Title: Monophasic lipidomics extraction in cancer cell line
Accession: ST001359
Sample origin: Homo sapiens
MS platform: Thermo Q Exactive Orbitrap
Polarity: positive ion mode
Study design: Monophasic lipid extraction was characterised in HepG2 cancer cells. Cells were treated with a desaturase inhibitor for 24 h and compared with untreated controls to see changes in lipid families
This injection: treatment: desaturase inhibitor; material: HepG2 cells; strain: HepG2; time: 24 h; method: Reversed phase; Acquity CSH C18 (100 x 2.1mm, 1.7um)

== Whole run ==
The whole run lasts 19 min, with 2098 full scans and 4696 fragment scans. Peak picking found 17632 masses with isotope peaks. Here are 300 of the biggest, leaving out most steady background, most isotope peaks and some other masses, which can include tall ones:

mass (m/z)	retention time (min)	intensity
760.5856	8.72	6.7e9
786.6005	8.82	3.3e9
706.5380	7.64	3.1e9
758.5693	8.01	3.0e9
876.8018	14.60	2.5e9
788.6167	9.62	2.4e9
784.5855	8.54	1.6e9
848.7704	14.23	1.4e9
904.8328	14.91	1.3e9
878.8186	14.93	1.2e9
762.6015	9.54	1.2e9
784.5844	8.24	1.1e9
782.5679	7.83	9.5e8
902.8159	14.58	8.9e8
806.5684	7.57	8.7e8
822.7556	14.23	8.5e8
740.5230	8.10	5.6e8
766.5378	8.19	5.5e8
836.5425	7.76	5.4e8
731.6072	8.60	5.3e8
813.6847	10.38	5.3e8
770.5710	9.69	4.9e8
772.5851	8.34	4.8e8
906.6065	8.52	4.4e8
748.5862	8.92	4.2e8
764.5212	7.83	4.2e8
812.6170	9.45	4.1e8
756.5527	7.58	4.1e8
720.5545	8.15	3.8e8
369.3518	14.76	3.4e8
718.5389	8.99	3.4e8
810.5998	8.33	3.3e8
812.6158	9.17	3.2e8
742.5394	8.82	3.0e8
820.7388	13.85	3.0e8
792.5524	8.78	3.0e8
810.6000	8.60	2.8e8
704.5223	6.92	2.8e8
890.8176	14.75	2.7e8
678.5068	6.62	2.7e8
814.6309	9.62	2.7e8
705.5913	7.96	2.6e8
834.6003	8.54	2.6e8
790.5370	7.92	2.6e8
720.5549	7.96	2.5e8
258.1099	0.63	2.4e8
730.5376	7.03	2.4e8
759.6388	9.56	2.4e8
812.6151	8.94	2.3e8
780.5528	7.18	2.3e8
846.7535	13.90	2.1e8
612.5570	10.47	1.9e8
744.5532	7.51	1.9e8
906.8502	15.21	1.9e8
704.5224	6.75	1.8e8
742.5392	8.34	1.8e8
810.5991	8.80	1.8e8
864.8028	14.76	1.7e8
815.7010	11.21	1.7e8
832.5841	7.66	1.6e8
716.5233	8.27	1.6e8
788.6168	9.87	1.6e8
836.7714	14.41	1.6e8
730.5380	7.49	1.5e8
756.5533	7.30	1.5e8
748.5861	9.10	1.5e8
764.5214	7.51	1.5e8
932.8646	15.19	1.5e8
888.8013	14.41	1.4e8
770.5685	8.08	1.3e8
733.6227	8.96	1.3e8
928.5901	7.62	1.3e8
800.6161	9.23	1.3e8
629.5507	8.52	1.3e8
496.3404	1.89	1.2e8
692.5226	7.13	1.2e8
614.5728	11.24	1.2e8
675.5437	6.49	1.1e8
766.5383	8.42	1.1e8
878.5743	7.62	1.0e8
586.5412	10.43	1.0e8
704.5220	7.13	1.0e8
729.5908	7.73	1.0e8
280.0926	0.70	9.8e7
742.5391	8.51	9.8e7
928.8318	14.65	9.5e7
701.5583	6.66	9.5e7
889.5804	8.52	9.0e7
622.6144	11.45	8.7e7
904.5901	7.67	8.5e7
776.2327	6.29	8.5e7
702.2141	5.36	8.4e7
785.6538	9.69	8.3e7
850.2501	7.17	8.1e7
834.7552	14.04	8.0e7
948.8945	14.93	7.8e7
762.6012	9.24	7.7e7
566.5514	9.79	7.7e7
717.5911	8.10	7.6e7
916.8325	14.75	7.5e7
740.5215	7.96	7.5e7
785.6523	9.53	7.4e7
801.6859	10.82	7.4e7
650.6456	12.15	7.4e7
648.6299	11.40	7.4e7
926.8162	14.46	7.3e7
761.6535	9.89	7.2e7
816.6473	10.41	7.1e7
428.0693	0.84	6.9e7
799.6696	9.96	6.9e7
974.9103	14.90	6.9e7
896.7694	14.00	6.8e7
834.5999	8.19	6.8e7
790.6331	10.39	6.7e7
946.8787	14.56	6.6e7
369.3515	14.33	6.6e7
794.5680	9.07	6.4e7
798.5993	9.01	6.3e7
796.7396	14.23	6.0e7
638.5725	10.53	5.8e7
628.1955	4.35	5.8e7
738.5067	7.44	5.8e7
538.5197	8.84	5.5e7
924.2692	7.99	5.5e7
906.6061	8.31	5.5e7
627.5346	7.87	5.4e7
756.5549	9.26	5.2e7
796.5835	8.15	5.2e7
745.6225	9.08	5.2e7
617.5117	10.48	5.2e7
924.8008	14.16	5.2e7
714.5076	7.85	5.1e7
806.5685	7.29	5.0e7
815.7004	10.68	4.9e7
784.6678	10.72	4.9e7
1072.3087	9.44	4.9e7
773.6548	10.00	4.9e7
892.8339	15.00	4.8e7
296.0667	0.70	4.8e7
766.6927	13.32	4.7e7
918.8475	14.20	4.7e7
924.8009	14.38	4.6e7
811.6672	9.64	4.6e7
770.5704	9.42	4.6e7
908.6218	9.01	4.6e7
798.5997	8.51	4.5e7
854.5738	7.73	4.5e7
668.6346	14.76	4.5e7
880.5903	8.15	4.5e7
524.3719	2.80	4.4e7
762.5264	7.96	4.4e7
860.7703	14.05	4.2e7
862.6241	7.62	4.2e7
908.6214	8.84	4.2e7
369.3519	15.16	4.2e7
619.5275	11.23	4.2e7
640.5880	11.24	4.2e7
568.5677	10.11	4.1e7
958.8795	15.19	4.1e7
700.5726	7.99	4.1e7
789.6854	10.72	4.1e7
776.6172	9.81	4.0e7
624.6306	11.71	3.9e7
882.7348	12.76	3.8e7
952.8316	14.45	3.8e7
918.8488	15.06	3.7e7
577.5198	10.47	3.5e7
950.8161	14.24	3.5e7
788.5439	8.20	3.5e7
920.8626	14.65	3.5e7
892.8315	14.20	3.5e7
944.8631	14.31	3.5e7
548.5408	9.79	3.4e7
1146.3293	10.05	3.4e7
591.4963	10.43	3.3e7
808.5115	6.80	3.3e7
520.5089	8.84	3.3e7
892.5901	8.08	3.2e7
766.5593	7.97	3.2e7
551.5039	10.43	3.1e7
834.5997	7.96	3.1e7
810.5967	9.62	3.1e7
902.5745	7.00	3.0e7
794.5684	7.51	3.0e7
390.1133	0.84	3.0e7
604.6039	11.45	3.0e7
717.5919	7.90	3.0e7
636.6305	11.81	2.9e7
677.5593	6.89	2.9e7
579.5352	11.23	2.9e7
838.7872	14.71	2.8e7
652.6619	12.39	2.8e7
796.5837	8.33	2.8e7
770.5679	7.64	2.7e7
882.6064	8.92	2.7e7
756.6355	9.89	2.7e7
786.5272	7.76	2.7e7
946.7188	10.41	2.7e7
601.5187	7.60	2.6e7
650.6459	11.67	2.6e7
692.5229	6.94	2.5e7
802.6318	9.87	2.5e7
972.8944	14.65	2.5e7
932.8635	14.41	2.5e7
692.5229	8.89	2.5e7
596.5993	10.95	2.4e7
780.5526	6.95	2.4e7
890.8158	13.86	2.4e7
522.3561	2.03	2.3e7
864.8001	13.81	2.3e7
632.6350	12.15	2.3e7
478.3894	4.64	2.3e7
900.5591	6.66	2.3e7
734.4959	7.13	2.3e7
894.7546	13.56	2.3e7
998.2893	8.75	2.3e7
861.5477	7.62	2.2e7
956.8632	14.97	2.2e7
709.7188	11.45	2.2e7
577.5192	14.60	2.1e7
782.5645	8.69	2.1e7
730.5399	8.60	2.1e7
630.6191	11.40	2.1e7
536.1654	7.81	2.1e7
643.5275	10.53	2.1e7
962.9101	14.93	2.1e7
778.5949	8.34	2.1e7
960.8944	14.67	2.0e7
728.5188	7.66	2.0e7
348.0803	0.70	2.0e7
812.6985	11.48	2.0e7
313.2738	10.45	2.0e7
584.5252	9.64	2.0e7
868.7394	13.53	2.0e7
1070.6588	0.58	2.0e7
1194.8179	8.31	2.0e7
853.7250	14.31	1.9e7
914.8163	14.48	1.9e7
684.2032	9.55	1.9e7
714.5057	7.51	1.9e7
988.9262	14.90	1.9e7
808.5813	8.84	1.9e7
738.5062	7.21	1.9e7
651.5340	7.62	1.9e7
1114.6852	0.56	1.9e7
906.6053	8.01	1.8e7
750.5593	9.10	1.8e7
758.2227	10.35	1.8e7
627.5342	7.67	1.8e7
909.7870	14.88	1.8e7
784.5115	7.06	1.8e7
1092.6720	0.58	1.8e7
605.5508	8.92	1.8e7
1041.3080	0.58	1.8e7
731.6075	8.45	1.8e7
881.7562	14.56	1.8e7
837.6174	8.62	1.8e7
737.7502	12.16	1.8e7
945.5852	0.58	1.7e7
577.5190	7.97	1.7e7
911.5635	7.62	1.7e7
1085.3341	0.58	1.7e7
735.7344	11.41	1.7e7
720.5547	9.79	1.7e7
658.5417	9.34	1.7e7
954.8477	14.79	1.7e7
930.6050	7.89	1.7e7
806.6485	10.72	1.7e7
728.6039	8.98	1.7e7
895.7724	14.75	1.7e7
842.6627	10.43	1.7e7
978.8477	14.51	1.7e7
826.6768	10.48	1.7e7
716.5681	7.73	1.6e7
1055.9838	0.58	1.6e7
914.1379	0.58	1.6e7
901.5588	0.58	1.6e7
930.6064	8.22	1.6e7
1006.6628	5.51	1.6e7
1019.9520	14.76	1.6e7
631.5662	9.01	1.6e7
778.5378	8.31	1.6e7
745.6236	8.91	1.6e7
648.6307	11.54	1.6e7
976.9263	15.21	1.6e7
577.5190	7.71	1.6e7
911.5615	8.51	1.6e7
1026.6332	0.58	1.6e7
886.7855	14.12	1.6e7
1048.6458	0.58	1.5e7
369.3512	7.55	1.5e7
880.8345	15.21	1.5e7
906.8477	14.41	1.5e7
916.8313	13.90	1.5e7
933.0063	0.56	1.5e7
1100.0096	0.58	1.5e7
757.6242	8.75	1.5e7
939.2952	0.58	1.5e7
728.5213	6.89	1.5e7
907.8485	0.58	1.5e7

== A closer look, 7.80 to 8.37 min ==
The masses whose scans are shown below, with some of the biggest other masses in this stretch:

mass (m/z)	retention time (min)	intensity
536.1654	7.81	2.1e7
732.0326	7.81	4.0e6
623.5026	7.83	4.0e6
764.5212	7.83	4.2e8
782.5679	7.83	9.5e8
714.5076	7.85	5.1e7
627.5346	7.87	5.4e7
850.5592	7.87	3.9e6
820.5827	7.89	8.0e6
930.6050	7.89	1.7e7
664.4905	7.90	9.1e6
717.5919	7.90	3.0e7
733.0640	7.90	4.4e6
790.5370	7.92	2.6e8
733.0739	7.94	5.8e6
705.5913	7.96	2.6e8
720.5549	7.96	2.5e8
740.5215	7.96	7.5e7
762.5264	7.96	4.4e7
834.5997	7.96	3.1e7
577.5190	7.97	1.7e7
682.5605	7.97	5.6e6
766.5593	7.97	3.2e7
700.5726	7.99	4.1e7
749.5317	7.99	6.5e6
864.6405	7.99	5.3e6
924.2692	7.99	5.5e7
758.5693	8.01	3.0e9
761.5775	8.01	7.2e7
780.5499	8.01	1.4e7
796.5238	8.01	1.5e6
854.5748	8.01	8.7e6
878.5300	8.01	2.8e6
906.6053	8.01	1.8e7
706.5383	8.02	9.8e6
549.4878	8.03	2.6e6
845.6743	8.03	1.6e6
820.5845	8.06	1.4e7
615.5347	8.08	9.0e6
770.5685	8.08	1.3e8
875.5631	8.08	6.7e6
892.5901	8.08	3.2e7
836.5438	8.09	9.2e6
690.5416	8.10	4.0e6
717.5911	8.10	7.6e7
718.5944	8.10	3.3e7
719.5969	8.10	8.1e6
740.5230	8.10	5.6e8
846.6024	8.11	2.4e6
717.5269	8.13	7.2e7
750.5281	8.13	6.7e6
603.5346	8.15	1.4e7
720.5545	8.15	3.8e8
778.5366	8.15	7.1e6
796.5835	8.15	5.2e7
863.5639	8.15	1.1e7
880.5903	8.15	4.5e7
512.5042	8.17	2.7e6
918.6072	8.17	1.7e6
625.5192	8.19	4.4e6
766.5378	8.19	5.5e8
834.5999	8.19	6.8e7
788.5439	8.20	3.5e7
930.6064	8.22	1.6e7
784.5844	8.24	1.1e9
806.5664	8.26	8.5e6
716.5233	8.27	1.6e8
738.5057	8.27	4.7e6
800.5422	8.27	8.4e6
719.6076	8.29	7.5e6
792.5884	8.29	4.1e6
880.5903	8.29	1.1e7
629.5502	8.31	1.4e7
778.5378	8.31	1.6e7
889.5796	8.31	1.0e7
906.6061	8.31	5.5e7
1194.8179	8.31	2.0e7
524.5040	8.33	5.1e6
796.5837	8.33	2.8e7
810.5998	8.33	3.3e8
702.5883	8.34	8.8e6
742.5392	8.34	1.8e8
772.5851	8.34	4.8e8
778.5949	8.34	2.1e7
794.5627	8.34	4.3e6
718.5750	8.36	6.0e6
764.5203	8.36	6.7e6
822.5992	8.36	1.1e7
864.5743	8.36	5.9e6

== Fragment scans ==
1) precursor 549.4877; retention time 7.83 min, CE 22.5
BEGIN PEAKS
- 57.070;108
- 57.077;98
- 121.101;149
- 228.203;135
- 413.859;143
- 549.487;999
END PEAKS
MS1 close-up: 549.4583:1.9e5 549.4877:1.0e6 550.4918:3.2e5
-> Best ion formula, uncertain: C35H65O4+. A better scan would help confirm this.

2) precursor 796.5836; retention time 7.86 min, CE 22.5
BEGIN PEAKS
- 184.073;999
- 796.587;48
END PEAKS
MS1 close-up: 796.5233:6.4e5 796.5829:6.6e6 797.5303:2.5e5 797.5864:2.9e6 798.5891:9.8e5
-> Likely formula C45H82NO8P ([M+H]+, ion C45H83NO8P+). Confidence 0.88. Likely class: Glycerophospholipids.
Peaks: 184.073 C5H15NO4P+; 796.587 C45H83NO8P+ precursor

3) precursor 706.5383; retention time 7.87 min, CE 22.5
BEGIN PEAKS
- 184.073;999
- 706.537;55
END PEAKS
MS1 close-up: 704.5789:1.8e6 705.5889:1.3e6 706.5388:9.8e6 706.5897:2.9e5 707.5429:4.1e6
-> Likely formula C38H76NO8P ([M+H]+, ion C38H77NO8P+). Confidence 0.97. Likely class: Glycerophospholipids.
Peaks: 184.073 C5H15NO4P+; 706.537 C38H77NO8P+ precursor

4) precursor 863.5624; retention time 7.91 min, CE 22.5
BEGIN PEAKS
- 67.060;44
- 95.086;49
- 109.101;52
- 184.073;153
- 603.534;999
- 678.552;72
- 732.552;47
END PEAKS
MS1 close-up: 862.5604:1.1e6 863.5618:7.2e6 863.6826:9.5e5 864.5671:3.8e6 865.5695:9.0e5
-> Best ion formula, uncertain: C50H81NaO8P+. Another ion of the same compound would help confirm this. Confidence 0.82.
Peaks: 95.086 C7H11+; 109.101 C8H13+

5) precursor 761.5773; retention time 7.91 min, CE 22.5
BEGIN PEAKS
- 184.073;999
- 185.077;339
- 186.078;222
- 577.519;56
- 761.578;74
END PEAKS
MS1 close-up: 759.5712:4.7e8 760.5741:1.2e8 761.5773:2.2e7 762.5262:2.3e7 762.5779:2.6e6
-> Tentatively the lipid PC 31:0 (C39H78NO8P, [M+CH3CN+H]+). Another ion of the same compound would help confirm this. Confidence 0.55.
Peaks: 184.073 C5H15NO4P+; 761.578 C41H82N2O8P+ precursor

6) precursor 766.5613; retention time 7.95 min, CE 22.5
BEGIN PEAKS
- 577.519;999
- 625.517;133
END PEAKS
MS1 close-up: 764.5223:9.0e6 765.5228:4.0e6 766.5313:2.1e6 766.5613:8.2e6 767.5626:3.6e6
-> Lipid: PG 34:1 (C40H77O10P, [M+NH4]+).
Peaks: 577.519 C37H69O4+; 625.517 C34H74O7P+

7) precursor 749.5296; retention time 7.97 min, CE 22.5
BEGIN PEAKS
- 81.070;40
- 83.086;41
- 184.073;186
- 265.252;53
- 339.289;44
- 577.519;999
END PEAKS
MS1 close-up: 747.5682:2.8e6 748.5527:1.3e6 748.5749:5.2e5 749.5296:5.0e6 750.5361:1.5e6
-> Elutes with scan 6, and together they fit one molecule, C40H77O10P, as [M+NH4]+ there and [M+H]+ here. That would make the ion C40H78O10P+.
Peaks: 81.070 C6H9+; 83.086 C6H11+; 265.252 C18H33O+; 339.289 C21H39O3+; 577.519 C37H69O4+

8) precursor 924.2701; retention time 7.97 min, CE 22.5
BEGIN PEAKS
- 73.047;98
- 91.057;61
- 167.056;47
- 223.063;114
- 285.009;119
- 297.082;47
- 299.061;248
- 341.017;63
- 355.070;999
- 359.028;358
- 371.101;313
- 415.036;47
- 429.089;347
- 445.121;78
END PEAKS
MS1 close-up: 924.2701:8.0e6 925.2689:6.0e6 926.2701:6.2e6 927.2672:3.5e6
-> Reads as siloxane background ion. Confidence 0.95.

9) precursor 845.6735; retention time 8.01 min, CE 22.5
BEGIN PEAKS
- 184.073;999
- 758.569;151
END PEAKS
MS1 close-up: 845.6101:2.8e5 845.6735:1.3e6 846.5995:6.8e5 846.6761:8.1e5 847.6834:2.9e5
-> Best ion formula, uncertain: C47H94N2O8P+.
Peaks: 184.073 C5H15NO4P+; 758.569 C42H81NO8P+ (loss of C5H13N)

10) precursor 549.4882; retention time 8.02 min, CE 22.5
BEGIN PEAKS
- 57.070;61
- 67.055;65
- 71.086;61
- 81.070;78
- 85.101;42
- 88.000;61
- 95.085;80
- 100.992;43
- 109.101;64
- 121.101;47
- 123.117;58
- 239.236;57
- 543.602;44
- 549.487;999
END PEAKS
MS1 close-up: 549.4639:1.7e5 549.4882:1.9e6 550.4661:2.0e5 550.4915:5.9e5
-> Likely formula C35H66O5 ([M+H-H2O]+, ion C35H65O4+). Confidence 0.90. Likely class: Glycerolipids. A better scan would help confirm this.
Peaks: 57.070 C4H9+; 67.055 C5H7+; 71.086 C5H11+; 81.070 C6H9+; 85.101 C6H13+; 95.085 C7H11+; 109.101 C8H13+; 121.101 C9H13+; 123.117 C9H15+; 239.236 C16H31O+; 549.487 C35H65O4+ precursor

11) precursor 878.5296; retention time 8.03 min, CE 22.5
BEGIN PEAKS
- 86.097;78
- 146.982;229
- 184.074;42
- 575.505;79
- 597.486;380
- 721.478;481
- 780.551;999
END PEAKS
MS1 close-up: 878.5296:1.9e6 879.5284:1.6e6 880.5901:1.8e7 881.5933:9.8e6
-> Losses from the precursor: H3PO4 to 780.551. Fragments with one fitting formula: 86.097 C5H12N+.

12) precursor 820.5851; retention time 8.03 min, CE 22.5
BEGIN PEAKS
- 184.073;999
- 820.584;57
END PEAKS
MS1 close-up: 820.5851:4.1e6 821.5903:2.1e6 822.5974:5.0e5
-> Likely formula C47H82NO8P ([M+H]+, ion C47H83NO8P+). Confidence 0.97. Likely class: Glycerophospholipids.
Peaks: 184.073 C5H15NO4P+; 820.584 C47H83NO8P+ precursor

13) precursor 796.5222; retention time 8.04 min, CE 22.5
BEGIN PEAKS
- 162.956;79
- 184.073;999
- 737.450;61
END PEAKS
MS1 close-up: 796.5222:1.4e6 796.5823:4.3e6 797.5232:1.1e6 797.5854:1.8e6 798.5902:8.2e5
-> Best ion formula, uncertain: C42H80KNO8P+. Another ion of the same compound would help confirm this. Confidence 0.54. The spectrum may be mixed.
Peaks: 162.956 C2H5KO4P+; 737.450 C39H71KO8P+ (loss of C3H9N)

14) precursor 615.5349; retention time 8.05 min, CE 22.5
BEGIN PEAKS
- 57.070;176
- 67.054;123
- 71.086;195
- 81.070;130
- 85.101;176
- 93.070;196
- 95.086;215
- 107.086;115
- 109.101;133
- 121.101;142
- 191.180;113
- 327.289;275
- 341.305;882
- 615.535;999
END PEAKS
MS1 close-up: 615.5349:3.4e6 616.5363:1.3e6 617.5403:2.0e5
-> Best ion formula, uncertain: C40H71O4+. Confidence 0.87.
Peaks: 57.070 C4H9+; 67.054 C5H7+; 71.086 C5H11+; 81.070 C6H9+; 85.101 C6H13+; 93.070 C7H9+; 95.086 C7H11+; 107.086 C8H11+; 109.101 C8H13+; 121.101 C9H13+; 191.180 C14H23+; 327.289 C20H39O3+; 341.305 C21H41O3+; 615.535 C40H71O4+ precursor

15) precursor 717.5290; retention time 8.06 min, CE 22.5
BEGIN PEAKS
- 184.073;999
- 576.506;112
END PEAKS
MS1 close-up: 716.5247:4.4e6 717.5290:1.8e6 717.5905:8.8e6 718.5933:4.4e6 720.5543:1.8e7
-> Ion formula C39H75NO8P+; adduct and structure open. Confidence 0.94. Likely class: Glycerophospholipids. The selected precursor is its M+1 isotope peak. The spectrum may be mixed.

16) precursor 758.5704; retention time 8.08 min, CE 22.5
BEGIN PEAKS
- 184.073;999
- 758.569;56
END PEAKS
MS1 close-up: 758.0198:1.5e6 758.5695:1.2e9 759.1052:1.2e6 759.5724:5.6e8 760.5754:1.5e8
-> Comes out with scan 13, and together they fit one molecule, C42H80NO8P, as [M+K]+ there and [M+H]+ here. That would make the ion C42H81NO8P+.
Peaks: 184.073 C5H15NO4P+; 758.569 C42H81NO8P+ precursor

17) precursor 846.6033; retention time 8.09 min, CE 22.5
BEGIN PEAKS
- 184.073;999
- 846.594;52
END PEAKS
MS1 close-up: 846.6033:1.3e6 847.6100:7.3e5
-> Best ion formula, uncertain: C49H85NO8P+. Confidence 0.68.
Peaks: 184.073 C5H15NO4P+; 846.594 C49H85NO8P+ precursor

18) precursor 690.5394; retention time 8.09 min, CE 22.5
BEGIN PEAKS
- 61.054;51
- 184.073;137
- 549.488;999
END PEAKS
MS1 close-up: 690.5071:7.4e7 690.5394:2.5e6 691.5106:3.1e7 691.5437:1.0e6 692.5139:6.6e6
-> Candidate ion formulas, none certain: C38H77NO7P+, score 0.38. The spectrum may be mixed.

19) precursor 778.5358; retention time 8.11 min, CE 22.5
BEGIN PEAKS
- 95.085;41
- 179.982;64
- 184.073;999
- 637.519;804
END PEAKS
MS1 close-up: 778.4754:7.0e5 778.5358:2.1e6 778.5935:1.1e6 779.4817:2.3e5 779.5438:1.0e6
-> Ion formula C44H77NO8P+; adduct and structure open. Confidence 1.00. Likely class: Glycerophospholipids.
Peaks: 95.085 C7H11+; 184.073 C5H15NO4P+; 637.519 C42H69O4+

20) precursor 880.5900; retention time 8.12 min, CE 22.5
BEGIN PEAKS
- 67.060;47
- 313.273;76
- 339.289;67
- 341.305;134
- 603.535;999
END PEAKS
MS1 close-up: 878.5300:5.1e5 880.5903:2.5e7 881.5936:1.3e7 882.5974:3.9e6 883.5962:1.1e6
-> PI 36:2, C45H83O13P, [M+NH4]+; phosphatidylinositol by its class-specific fragments.
Peaks: 313.273 C19H37O3+; 339.289 C21H39O3+; 341.305 C21H41O3+; 603.535 C39H71O4+

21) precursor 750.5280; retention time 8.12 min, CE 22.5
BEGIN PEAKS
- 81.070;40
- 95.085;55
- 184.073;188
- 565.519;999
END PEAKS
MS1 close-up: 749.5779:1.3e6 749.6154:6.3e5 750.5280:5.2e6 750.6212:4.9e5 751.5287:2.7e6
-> Fragments are those of a phosphatidylserine. Mass fits PS 33:0, C39H76NO10P, as [M+H]+.
Peaks: 81.070 C6H9+; 95.085 C7H11+; 565.519 C36H69O4+

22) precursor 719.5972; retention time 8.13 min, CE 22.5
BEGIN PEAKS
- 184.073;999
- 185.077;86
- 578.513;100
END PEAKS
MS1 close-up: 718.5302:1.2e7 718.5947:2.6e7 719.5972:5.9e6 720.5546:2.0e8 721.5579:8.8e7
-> [M+H]+ of SM 35:1;O2, C40H81N2O6P. The selected precursor is its M+2 isotope peak. Confidence 0.93.

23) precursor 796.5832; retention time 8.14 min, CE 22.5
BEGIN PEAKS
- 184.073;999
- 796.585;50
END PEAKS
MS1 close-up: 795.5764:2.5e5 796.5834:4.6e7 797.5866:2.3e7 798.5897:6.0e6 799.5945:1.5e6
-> Best ion formula, uncertain: C45H83NO8P+.
Peaks: 184.073 C5H15NO4P+; 796.585 C45H83NO8P+ precursor

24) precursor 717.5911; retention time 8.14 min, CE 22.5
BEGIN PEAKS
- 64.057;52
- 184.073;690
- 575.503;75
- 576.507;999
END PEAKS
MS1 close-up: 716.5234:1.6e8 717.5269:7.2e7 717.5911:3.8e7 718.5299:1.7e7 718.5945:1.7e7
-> Ion formula C40H82N2O6P+; adduct and structure open. The spectrum may be mixed.

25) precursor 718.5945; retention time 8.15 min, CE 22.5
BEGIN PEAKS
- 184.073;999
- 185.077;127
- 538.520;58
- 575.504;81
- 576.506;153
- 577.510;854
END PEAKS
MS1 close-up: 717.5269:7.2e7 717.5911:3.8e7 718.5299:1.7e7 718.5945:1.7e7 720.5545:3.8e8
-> [M+H]+ of SM 35:1;O2, C40H81N2O6P. The selected precursor is its M+1 isotope peak. Confidence 0.93. The spectrum may be mixed.

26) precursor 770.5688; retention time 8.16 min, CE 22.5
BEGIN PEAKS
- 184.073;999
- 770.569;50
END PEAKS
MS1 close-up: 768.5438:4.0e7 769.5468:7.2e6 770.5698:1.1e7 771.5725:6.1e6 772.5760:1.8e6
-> Ion formula C43H81NO8P+; adduct and structure open. Confidence 0.93. Likely class: Glycerophospholipids.
Peaks: 184.073 C5H15NO4P+; 770.569 C43H81NO8P+ precursor

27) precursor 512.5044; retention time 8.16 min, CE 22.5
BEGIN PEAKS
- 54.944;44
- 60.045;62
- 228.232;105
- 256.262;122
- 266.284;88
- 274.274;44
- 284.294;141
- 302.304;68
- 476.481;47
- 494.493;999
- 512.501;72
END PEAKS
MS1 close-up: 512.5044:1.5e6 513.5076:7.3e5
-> [M+H]+ of Cer 32:0;O2, C32H65NO3. Confidence 0.96.
Peaks: 60.045 C2H6NO+; 228.232 C14H30NO+; 256.262 C16H34NO+; 266.284 C18H36N+; 274.274 C16H36NO2+; 284.294 C18H38NO+; 302.304 C18H40NO2+; 476.481 C32H62NO+ (loss of 2 H2O); 494.493 C32H64NO2+ (loss of H2O); 512.501 C32H66NO3+ precursor

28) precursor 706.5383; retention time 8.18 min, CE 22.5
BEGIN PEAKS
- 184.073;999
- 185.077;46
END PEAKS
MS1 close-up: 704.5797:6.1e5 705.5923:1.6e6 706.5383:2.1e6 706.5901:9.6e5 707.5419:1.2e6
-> [M+H]+ of PC 30:0, C38H76NO8P. Confidence 0.94.
Peaks: 184.073 C5H15NO4P+

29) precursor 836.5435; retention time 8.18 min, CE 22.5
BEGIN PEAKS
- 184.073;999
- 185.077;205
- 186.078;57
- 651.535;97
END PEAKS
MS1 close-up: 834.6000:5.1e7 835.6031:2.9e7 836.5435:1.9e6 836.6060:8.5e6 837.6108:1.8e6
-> Likely formula C46H78NO10P ([M+H]+, ion C46H79NO10P+). Confidence 0.97. Likely class: Glycerophospholipids.
Peaks: 184.073 C5H15NO4P+

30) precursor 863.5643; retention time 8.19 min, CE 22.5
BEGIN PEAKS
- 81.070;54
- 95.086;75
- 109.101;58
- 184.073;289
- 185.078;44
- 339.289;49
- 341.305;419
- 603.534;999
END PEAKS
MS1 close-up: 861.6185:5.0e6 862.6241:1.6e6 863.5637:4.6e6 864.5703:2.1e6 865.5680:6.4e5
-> Comes out with scan 20, and the two masses fit one molecule, C45H83O13P, as [M+NH4]+ there and [M+H]+ here. Tentatively the lipid PI 36:2 (C45H83O13P, [M+H]+). Confidence 0.55.
Peaks: 81.070 C6H9+; 95.086 C7H11+; 109.101 C8H13+; 339.289 C21H39O3+; 341.305 C21H41O3+; 603.534 C39H71O4+

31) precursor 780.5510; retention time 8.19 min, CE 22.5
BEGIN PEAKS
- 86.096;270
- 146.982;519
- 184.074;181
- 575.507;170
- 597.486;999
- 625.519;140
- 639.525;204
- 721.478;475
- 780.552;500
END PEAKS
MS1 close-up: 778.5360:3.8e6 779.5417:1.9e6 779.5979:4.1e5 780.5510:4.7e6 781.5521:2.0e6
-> Comes out with scan 16, and together they fit one molecule, C42H80NO8P, as [M+H]+ there and [M+Na]+ here. So this ion is probably C42H80NNaO8P+.
Peaks: 86.096 C5H12N+; 146.982 C2H5NaO4P+; 721.478 C39H71NaO8P+ (loss of C3H9N); 780.552 C42H80NNaO8P+ precursor

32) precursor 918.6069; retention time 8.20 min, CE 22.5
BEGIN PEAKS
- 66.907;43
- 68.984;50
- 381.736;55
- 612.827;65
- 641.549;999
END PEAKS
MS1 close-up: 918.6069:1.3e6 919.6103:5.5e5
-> phosphatidylinositol; PI 39:4; C48H85O13P; [M+NH4]+.
Peaks: 641.549 C42H73O4+

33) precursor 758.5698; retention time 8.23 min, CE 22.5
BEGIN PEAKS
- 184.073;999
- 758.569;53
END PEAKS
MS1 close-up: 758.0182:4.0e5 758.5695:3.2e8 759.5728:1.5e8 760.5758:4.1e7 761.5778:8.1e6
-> Elutes with scan 13, and the two masses fit one molecule, C42H80NO8P, as [M+K]+ there and [M+H]+ here. That would make the ion C42H81NO8P+.
Peaks: 184.073 C5H15NO4P+; 758.569 C42H81NO8P+ precursor

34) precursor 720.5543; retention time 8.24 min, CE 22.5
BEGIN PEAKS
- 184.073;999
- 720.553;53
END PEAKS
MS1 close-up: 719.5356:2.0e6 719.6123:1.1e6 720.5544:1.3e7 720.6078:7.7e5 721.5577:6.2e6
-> Ion formula C39H79NO8P+; adduct and structure open. Confidence 0.99. Likely class: Glycerophospholipids.
Peaks: 184.073 C5H15NO4P+; 720.553 C39H79NO8P+ precursor

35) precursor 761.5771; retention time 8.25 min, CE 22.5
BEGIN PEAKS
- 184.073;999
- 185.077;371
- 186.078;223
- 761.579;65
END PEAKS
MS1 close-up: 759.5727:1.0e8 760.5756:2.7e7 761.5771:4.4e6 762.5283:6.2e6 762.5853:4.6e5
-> Best ion formula, uncertain: C41H82N2O8P+. Another ion of the same compound would help confirm this. Confidence 0.63.
Peaks: 184.073 C5H15NO4P+; 761.579 C41H82N2O8P+ precursor

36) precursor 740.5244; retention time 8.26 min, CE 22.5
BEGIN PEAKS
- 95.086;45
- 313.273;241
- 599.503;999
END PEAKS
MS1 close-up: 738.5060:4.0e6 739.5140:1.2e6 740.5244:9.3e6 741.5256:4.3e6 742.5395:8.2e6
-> Level 3: PE 36:4 | C41H74NO8P | [M+H]+.
Peaks: 95.086 C7H11+; 313.273 C19H37O3+; 599.503 C39H67O4+

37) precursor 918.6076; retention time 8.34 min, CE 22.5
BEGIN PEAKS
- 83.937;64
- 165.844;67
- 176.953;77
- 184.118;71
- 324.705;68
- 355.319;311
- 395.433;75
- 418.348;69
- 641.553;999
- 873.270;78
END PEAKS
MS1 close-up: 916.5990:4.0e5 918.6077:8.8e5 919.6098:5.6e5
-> Best ion formula, uncertain: C48H89NO13P+. Confidence 0.59.
Peaks: 355.319 C22H43O3+; 418.348 C30H44N+

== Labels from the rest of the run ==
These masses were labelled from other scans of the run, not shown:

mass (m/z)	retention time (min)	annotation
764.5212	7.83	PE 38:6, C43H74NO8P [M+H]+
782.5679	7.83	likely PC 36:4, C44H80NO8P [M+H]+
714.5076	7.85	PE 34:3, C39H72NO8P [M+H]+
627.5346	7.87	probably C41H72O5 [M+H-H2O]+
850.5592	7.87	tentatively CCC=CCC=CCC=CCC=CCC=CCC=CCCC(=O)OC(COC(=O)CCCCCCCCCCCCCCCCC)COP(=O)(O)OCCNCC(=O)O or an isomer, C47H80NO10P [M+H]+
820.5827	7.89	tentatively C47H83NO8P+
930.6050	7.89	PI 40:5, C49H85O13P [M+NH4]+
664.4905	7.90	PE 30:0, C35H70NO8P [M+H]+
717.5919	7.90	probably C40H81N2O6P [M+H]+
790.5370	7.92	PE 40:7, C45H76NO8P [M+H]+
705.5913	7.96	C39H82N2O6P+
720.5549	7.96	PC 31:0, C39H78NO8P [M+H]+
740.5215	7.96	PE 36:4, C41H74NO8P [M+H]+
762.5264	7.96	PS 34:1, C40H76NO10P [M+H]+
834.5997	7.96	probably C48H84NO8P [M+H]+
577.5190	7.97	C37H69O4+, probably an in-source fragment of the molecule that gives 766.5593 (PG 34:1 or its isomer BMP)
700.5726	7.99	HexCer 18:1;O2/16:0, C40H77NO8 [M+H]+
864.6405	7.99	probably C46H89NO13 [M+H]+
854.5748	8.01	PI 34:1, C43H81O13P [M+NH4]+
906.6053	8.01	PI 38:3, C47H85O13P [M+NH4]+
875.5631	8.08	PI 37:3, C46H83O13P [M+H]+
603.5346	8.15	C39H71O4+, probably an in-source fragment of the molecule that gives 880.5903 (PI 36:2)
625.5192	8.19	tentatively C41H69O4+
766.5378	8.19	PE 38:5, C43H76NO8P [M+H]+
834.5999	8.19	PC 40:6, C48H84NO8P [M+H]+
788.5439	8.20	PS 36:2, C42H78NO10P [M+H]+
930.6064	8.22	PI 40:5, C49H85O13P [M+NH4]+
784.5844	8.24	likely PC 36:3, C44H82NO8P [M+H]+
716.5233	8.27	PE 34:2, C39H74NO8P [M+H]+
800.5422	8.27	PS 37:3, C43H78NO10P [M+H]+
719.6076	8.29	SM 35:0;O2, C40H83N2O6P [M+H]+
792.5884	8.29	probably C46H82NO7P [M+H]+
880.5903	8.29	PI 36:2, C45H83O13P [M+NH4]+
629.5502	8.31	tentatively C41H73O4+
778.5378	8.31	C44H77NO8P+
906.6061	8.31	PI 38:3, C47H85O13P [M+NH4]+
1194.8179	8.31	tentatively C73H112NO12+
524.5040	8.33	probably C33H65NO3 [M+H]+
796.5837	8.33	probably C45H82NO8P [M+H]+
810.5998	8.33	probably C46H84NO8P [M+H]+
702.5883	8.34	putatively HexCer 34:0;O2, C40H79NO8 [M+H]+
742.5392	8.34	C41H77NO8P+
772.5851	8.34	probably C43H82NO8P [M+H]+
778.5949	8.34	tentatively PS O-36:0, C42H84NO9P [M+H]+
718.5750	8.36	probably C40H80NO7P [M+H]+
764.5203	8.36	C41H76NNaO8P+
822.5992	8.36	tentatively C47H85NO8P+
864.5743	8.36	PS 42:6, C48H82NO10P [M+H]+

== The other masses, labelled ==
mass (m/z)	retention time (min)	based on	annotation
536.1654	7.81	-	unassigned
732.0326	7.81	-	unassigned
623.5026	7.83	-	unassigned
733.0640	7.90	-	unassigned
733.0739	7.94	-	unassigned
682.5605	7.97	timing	probably [M+H-H2O]+ of the molecule that gives 700.5726 (HexCer 18:1;O2/16:0)
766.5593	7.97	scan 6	PG 34:1 or its isomer BMP, C40H77O10P [M+NH4]+
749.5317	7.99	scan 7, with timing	probably [M+H]+ of the molecule that gives 766.5593 (PG 34:1 or its isomer BMP)
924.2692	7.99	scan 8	probably a siloxane background ion
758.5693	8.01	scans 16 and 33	probably C42H80NO8P [M+H]+
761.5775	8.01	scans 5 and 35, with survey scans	probably an isotope peak of 758.5693, and not the ion that its scan alone suggests
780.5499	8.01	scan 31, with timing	probably [M+Na]+ of the molecule that gives 758.5693 (C42H80NO8P)
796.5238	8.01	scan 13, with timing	probably [M+K]+ of the molecule that gives 758.5693 (C42H80NO8P)
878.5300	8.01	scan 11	unassigned
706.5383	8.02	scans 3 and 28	PC 30:0, C38H76NO8P [M+H]+
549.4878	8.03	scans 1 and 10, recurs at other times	probably C35H66O5 [M+H-H2O]+ (perhaps background, or a peak's tail)
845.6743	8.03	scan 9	tentatively C47H94N2O8P+
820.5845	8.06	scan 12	probably C47H82NO8P [M+H]+
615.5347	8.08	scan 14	tentatively C40H71O4+
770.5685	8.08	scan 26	C43H81NO8P+
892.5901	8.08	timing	probably [M+NH4]+ of the molecule that gives 875.5631 (PI 37:3)
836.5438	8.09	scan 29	probably C46H78NO10P [M+H]+
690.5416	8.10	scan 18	unassigned
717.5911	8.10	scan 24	probably C40H82N2O6P+ (the spectrum may be mixed)
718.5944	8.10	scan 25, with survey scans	probably an isotope peak of 717.5911
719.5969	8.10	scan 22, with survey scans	probably an isotope peak of 717.5911
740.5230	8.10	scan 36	PE 36:4, C41H74NO8P [M+H]+
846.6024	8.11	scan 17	tentatively C49H85NO8P+
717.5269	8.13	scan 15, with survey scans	probably an isotope peak of 716.5234
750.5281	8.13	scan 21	PS 33:0, C39H76NO10P [M+H]+
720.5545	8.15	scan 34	C39H79NO8P+
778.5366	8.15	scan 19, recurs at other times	C44H77NO8P+ (perhaps background, or a peak's tail)
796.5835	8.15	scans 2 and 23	probably C45H82NO8P [M+H]+
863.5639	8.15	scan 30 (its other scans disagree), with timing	probably [M+H]+ of the molecule that gives 880.5903 (PI 36:2)
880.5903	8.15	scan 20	PI 36:2, C45H83O13P [M+NH4]+
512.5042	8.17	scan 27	Cer 32:0;O2, C32H65NO3 [M+H]+
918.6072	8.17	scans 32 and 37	PI 39:4, C48H85O13P [M+NH4]+
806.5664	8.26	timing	probably [M+Na]+ of the molecule that gives 784.5844 (likely PC 36:3)
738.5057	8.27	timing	probably [M+Na]+ of the molecule that gives 716.5233 (PE 34:2)
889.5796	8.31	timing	probably [M+H]+ of the molecule that gives 906.6061 (PI 38:3)
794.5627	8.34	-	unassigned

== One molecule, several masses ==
- At 7.97 min, 3 masses probably come from one molecule, PG 34:1 or its isomer BMP (C40H77O10P): 766.5593 [M+NH4]+, 749.5317 [M+H]+ and 577.5190 fragment.
- At 7.99 min, 2 masses probably come from one molecule, HexCer 18:1;O2/16:0 (C40H77NO8): 700.5726 [M+H]+ and 682.5605 [M+H-H2O]+.
- At 8.01 min, 3 masses probably come from one molecule, C42H80NO8P: 758.5693 [M+H]+, 780.5499 [M+Na]+ and 796.5238 [M+K]+.
- At 8.08 min, 2 masses probably come from one molecule, PI 37:3 (C46H83O13P): 875.5631 [M+H]+ and 892.5901 [M+NH4]+.
- At 8.15 min, 3 masses probably come from one molecule, PI 36:2 (C45H83O13P): 880.5903 [M+NH4]+, 863.5639 [M+H]+ and 603.5346 fragment.
- At 8.24 min, 2 masses probably come from one molecule, likely PC 36:3 (C44H82NO8P): 784.5844 [M+H]+ and 806.5664 [M+Na]+.
- At 8.27 min, 2 masses probably come from one molecule, PE 34:2 (C39H74NO8P): 716.5233 [M+H]+ and 738.5057 [M+Na]+.
- At 8.31 min, 2 masses probably come from one molecule, PI 38:3 (C47H85O13P): 906.6061 [M+NH4]+ and 889.5796 [M+H]+.